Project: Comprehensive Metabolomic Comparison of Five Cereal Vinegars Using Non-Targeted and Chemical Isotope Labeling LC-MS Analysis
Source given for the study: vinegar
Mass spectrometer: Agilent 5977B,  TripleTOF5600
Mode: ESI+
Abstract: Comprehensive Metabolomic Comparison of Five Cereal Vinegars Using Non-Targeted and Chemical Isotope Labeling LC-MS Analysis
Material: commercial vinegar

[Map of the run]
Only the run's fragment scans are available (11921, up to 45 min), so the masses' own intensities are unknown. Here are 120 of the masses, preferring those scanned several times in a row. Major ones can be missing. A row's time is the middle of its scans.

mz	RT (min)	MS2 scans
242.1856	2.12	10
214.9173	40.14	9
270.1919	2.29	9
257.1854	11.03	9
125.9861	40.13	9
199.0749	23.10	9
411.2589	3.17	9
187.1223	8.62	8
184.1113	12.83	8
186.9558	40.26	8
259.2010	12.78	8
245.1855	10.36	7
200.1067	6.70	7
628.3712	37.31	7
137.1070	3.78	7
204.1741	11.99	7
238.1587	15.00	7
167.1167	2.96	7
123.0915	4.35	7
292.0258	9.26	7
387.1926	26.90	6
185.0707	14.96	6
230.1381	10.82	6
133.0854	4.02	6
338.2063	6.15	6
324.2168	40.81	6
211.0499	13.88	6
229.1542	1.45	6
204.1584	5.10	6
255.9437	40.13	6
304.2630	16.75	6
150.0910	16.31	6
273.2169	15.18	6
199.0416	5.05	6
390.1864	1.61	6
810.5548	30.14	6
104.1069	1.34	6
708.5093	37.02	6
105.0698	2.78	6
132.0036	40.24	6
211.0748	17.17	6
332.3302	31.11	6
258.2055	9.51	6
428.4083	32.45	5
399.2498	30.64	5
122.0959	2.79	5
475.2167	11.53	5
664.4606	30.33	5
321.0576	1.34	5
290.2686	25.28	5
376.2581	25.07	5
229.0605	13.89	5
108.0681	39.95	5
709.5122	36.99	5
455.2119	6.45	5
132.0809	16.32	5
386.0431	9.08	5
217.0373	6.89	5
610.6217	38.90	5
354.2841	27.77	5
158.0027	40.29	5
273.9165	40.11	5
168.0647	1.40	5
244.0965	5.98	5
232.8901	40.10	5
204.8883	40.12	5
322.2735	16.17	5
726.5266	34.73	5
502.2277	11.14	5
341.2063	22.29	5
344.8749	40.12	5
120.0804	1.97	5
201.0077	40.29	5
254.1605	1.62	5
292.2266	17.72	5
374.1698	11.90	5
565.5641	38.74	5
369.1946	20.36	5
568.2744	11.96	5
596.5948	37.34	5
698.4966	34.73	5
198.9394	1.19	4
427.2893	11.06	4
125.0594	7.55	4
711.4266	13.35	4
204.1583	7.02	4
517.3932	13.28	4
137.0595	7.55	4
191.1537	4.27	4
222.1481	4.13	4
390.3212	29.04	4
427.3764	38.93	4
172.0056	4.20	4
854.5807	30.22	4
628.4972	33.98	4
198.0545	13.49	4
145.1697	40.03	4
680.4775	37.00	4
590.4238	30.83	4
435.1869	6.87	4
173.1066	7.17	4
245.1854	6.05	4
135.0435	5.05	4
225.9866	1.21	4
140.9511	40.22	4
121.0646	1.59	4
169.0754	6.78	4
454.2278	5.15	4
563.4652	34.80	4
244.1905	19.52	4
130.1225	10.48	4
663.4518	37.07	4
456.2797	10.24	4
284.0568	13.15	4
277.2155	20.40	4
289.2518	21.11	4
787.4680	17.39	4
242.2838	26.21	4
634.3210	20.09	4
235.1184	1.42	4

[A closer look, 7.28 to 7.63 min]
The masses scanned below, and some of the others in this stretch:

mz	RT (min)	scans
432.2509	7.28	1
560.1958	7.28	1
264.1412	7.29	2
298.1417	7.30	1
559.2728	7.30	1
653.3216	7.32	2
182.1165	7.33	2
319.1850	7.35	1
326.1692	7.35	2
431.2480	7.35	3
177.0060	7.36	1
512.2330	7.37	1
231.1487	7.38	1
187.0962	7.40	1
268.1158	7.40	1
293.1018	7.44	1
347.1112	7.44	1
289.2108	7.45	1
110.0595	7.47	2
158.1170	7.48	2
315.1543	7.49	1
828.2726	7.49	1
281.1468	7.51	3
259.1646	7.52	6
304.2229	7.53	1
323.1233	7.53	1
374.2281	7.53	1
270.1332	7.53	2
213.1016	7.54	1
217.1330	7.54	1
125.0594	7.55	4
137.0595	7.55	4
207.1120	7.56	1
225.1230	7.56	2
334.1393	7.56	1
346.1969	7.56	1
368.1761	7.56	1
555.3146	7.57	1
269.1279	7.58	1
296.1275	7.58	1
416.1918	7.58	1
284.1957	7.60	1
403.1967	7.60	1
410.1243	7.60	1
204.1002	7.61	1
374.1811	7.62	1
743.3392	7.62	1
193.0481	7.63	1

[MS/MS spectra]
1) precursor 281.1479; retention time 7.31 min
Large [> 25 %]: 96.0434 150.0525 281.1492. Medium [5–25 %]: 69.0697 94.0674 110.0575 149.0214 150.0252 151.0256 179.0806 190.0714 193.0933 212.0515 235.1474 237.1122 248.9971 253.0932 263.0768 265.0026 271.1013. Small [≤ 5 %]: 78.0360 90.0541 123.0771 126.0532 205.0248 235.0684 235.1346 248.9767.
By mass alone: 90.0541 C3H8NO2+, 69.0697 C5H9+.

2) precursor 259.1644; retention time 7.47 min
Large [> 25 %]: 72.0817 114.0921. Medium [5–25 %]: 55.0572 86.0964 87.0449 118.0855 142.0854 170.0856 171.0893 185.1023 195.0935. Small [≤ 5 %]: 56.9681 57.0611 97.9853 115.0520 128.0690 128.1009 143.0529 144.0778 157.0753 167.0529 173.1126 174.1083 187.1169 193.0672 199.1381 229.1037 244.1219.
C12H23N2O4+; most likely C12H22N2O4 as [M+H]+. No structure assigned. Confidence 0.95.
Assigned peaks: 72.0817 C4H10N+ loss of C8H13NO4 | 86.0964 C5H12N+ loss of C7H11NO4 | 87.0449 C4H7O2+ loss of C8H16N2O2 | 114.0921 C6H12NO+ loss of C6H11NO3 | 118.0855 C5H12NO2+ loss of C7H11NO2 | 142.0854 C7H12NO2+ loss of C5H11NO2 | 157.0753 C10H9N2+

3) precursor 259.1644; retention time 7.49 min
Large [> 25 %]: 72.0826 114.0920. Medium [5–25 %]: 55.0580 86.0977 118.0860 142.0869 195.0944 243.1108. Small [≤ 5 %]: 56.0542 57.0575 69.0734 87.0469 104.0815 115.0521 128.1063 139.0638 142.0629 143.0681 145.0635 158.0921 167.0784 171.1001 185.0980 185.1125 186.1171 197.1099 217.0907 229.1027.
By mass alone: 142.0869 C7H12NO2+, 118.0860 C5H12NO2+, 114.0920 C6H12NO+.

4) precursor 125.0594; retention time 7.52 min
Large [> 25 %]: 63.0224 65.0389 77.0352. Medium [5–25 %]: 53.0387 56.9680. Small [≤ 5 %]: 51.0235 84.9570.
C7H9O2+; most likely C7H8O2 as [M+H]+. No structure assigned. Confidence 0.84.
Structure candidates for C7H8O2 [M+H]+, most likely first: 4-Methoxyphenol, COc1ccc(O)cc1 (0.11) | methyl 3-methylidenecyclobutene-1-carboxylate, C=C1C=C(C(=O)OC)C1 (0.05) | other (0.84)
Assigned peaks: 53.0387 C4H5+ loss of C3H4O2 | 63.0224 C5H3+ loss of C2H6O2 | 65.0389 C5H5+ loss of C2H4O2

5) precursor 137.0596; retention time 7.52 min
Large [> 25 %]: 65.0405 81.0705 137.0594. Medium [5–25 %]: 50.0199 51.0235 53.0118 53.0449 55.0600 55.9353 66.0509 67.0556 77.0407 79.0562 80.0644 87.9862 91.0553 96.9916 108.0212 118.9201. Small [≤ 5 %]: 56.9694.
C8H9O2+; most likely C8H8O2 as [M+H]+. No structure assigned.

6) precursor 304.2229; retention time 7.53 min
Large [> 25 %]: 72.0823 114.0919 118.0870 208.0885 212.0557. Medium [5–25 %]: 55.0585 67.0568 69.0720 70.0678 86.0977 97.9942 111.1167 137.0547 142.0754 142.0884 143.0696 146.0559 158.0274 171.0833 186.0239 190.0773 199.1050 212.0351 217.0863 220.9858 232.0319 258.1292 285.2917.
By mass alone: 118.0870 C5H12NO2+, 114.0919 C6H12NO+, 111.1167 C8H15+.

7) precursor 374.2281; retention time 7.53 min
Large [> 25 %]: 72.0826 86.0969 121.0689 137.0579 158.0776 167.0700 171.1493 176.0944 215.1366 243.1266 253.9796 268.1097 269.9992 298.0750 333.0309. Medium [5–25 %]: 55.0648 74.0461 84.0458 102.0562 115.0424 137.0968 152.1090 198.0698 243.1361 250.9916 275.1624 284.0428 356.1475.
Precursor loses C8H13NO5 to 171.1493. By mass alone: 137.0968 C9H13O+, 102.0562 C4H8NO2+, 86.0969 C5H12N+. Often a marker: 86.0969 (leucine or isoleucine immonium); isomers are possible.

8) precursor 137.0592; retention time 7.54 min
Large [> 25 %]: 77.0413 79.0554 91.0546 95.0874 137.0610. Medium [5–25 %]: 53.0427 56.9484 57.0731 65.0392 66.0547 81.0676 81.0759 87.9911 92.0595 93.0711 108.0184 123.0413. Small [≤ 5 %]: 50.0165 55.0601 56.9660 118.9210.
C8H9O2+; most likely C8H8O2 as [M+H]+. No structure assigned.

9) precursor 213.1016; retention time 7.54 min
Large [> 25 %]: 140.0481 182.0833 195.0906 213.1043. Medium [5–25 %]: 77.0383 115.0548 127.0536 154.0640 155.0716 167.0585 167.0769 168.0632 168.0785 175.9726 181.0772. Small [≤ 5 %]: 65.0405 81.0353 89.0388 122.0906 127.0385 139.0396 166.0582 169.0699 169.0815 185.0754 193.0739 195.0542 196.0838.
[M+H]+ of C13H12N2O; a weak lead is 2-(9H-beta-Carbolin-1-yl)ethanol, OCCc1nccc2c1[nH]c1ccccc12 or something close to it. This scan alone may not settle the call. Confidence 0.50.
Structure candidates for C13H12N2O [M+H]+, most likely first: 2-(9H-beta-Carbolin-1-yl)ethanol, OCCc1nccc2c1[nH]c1ccccc12 (0.36) | 2-(1H-perimidin-2-yl)ethanol, OCCC1=Nc2cccc3cccc(c23)N1 (0.03) | other (0.61)
Assigned peaks: 77.0383 C6H5+ loss of C7H8N2O | 115.0548 C9H7+ loss of C4H6N2O | 127.0536 C10H7+ loss of C3H6N2O | 181.0772 C12H9N2+ loss of CH4O | 182.0833 C12H10N2+• | 195.0906 C13H11N2+ loss of H2O | 213.1043 C13H13N2O+ (precursor)

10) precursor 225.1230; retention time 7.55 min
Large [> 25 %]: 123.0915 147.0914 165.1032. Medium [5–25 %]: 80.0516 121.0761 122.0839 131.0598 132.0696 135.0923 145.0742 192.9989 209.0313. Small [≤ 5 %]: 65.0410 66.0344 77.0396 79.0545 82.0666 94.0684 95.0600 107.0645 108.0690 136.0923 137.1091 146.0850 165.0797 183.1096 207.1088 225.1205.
C11H17N2O3+; most likely C11H16N2O3 as [M+H]+. No structure assigned. Confidence 0.99.
Assigned peaks: 121.0761 C7H9N2+ loss of C4H8O3 | 122.0839 C7H10N2+• | 123.0915 C7H11N2+ loss of C4H6O3 | 131.0598 C8H7N2+ | 135.0923 C8H11N2+ loss of C3H6O3 | 147.0914 C9H11N2+ loss of C2H6O3 | 165.1032 C9H13N2O+ loss of C2H4O2

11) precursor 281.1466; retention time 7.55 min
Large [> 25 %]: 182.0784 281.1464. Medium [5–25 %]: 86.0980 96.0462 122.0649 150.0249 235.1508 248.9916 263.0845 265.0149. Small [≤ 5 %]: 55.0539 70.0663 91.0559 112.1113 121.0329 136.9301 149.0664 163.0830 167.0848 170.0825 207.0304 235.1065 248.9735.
C12H22N2NaO4+; most likely C12H22N2O4 as [M+Na]+. No structure assigned. This ion alone may not settle the call. Confidence 0.92.
Assigned peaks: 182.0784 C7H13NNaO3+ loss of C5H9NO | 235.1065 C10H16N2NaO3+ loss of C2H6O | 281.1464 C12H22N2NaO4+ (precursor)

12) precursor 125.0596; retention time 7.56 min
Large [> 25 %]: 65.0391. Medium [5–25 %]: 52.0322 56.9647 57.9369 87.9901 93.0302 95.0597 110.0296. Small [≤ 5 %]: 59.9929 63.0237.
[M+H]+ of C7H8O2, probably Guaiacol, COc1ccccc1O. Confidence 0.75.
Structure candidates for C7H8O2 [M+H]+, most likely first: Guaiacol, COc1ccccc1O (0.75) | 4-methoxycyclohexa-2,4-dien-1-one, COC1=CCC(=O)C=C1 (0.08) | methyl cyclopenta-1,4-diene-1-carboxylate, COC(=O)C1=CCC=C1 (0.04) | 5-methoxycyclohexa-2,4-dien-1-one, COC1=CC=CC(=O)C1 (0.04) | other (0.09)
Assigned peaks: 65.0391 C5H5+ loss of C2H4O2

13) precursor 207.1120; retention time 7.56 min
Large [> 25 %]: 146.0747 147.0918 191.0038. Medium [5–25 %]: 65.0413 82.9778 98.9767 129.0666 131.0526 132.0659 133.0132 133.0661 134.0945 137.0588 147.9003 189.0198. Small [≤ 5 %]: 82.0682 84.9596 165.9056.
C11H15N2O2+; most likely C11H14N2O2 as [M+H]+. No structure assigned. Some main peaks are unassigned, so the spectrum may be mixed.

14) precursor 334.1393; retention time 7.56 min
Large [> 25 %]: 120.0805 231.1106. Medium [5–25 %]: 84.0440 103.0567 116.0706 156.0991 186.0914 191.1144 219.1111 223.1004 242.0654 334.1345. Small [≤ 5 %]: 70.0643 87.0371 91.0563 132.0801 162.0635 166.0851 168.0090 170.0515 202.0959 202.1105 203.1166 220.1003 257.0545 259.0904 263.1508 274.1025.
Composition C16H20N3O5+; not identified further. Confidence 0.99.
Assigned peaks: 70.0643 C4H8N+ | 84.0440 C4H6NO+ | 116.0706 C5H10NO2+ | 120.0805 C8H10N+ | 186.0914 C12H12NO+ loss of C4H8N2O4

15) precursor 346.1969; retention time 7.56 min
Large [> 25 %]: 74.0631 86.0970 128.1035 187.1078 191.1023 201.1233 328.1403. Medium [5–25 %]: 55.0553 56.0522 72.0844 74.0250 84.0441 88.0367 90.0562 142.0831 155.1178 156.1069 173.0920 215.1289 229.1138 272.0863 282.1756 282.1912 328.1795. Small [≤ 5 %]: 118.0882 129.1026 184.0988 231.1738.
Ion formula probably C15H28N3O6+. Confidence 0.81.
Structure candidates for C15H27N3O6 [M+H]+, most likely first: Leu-Asp-Val, CC(C)CC(N)C(=O)NC(CC(=O)O)C(=O)NC(C(=O)O)C(C)C (0.18) | Asp-Ile-Val, CCC(C)C(NC(=O)C(N)CC(=O)O)C(=O)NC(C(=O)O)C(C)C (0.16) | Asp-Leu-Val, CC(C)CC(NC(=O)C(N)CC(=O)O)C(=O)NC(C(=O)O)C(C)C (0.10) | Ile-Asp-Val, CCC(C)C(N)C(=O)NC(CC(=O)O)C(=O)NC(C(=O)O)C(C)C (0.05) | other (0.51)
Assigned peaks: 55.0553 C4H7+ | 84.0441 C4H6NO+ | 86.0970 C5H12N+ | 129.1026 C6H13N2O+ | 155.1178 C8H15N2O+ loss of C7H13NO5 | 173.0920 C7H13N2O3+ loss of C8H15NO3 | 187.1078 C8H15N2O3+ loss of C7H13NO3 | 191.1023 C7H15N2O4+ loss of C8H13NO2 | 201.1233 C9H17N2O3+ loss of C6H11NO3 | 215.1289 C11H19O4+ loss of C4H9N3O2

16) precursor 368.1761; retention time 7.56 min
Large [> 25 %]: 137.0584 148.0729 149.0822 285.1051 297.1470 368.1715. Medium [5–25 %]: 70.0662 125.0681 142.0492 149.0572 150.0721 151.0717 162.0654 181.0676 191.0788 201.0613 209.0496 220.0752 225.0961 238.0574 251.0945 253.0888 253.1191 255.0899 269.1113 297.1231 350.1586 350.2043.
By mass alone: 70.0662 C4H8N+.

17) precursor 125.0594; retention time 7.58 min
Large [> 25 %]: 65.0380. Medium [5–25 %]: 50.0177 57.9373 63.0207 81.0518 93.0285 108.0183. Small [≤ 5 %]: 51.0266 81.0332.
C7H9O2+; most likely C7H8O2 as [M+H]+. No structure assigned. Confidence 0.98.
Structure candidates for C7H8O2 [M+H]+, most likely first: 4-Methoxyphenol, COc1ccc(O)cc1 (0.45) | other (0.55)
Assigned peaks: 65.0380 C5H5+ loss of C2H4O2

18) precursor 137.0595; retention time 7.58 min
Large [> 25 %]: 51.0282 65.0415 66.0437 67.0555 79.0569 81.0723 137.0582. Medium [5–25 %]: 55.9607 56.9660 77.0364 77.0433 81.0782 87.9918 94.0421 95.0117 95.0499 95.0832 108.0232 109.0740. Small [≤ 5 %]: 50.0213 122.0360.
Precursor loses C2H2O to 95.0499. By mass alone: 95.0499 C6H7O+.

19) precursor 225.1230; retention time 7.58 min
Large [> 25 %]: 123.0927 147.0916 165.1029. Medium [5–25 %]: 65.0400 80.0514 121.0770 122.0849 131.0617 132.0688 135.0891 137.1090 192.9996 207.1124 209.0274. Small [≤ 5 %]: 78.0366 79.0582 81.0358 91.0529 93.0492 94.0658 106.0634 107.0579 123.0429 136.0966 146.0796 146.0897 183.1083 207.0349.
C11H17N2O3+; most likely C11H16N2O3 as [M+H]+. No structure assigned. Confidence 0.99.
Assigned peaks: 94.0658 C6H8N+ loss of C5H9NO3 | 121.0770 C7H9N2+ loss of C4H8O3 | 122.0849 C7H10N2+• | 123.0927 C7H11N2+ loss of C4H6O3 | 132.0688 C8H8N2+• | 147.0916 C9H11N2+ loss of C2H6O3 | 165.1029 C9H13N2O+ loss of C2H4O2 | 207.1124 C11H15N2O2+ loss of H2O

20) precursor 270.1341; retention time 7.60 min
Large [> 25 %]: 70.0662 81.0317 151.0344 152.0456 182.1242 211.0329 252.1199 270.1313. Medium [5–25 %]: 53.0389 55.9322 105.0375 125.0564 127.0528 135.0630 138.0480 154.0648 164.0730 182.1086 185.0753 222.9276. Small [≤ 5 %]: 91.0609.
By mass alone: 70.0662 C4H8N+, 53.0389 C4H5+. Often a marker: 70.0662 (proline immonium); isomers are possible.

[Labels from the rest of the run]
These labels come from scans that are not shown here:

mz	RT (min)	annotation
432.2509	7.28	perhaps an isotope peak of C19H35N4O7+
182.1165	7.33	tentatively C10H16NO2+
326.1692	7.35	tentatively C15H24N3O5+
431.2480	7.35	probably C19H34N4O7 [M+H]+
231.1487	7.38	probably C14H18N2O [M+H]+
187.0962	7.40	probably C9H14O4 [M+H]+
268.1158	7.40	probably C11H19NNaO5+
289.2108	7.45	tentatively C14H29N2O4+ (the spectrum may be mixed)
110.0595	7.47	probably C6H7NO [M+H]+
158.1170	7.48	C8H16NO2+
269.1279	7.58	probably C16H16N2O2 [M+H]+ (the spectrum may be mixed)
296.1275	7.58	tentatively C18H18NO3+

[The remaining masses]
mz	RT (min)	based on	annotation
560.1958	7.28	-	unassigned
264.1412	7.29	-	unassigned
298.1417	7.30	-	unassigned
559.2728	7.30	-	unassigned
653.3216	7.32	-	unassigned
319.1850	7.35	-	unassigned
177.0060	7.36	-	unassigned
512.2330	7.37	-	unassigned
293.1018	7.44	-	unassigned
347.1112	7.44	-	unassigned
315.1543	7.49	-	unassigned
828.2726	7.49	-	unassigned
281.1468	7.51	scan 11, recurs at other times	probably C12H22N2O4 [M+Na]+ (perhaps background, or a peak's tail)
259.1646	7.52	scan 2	probably C12H22N2O4 [M+H]+
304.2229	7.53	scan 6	unassigned
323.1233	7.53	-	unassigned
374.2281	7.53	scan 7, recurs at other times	unassigned (perhaps background, or a peak's tail)
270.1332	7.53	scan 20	unassigned
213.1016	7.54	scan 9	tentatively 2-(9H-beta-Carbolin-1-yl)ethanol or an isomer, C13H12N2O [M+H]+
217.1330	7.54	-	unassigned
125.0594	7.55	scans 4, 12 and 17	likely Guaiacol, C7H8O2 [M+H]+
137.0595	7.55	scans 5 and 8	probably C8H8O2 [M+H]+
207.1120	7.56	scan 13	probably C11H14N2O2 [M+H]+ (the spectrum may be mixed)
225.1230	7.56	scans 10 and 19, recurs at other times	probably C11H16N2O3 [M+H]+ (perhaps background, or a peak's tail)
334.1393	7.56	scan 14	C16H20N3O5+
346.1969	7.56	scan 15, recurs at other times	tentatively C15H28N3O6+ (perhaps background, or a peak's tail)
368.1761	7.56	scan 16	unassigned
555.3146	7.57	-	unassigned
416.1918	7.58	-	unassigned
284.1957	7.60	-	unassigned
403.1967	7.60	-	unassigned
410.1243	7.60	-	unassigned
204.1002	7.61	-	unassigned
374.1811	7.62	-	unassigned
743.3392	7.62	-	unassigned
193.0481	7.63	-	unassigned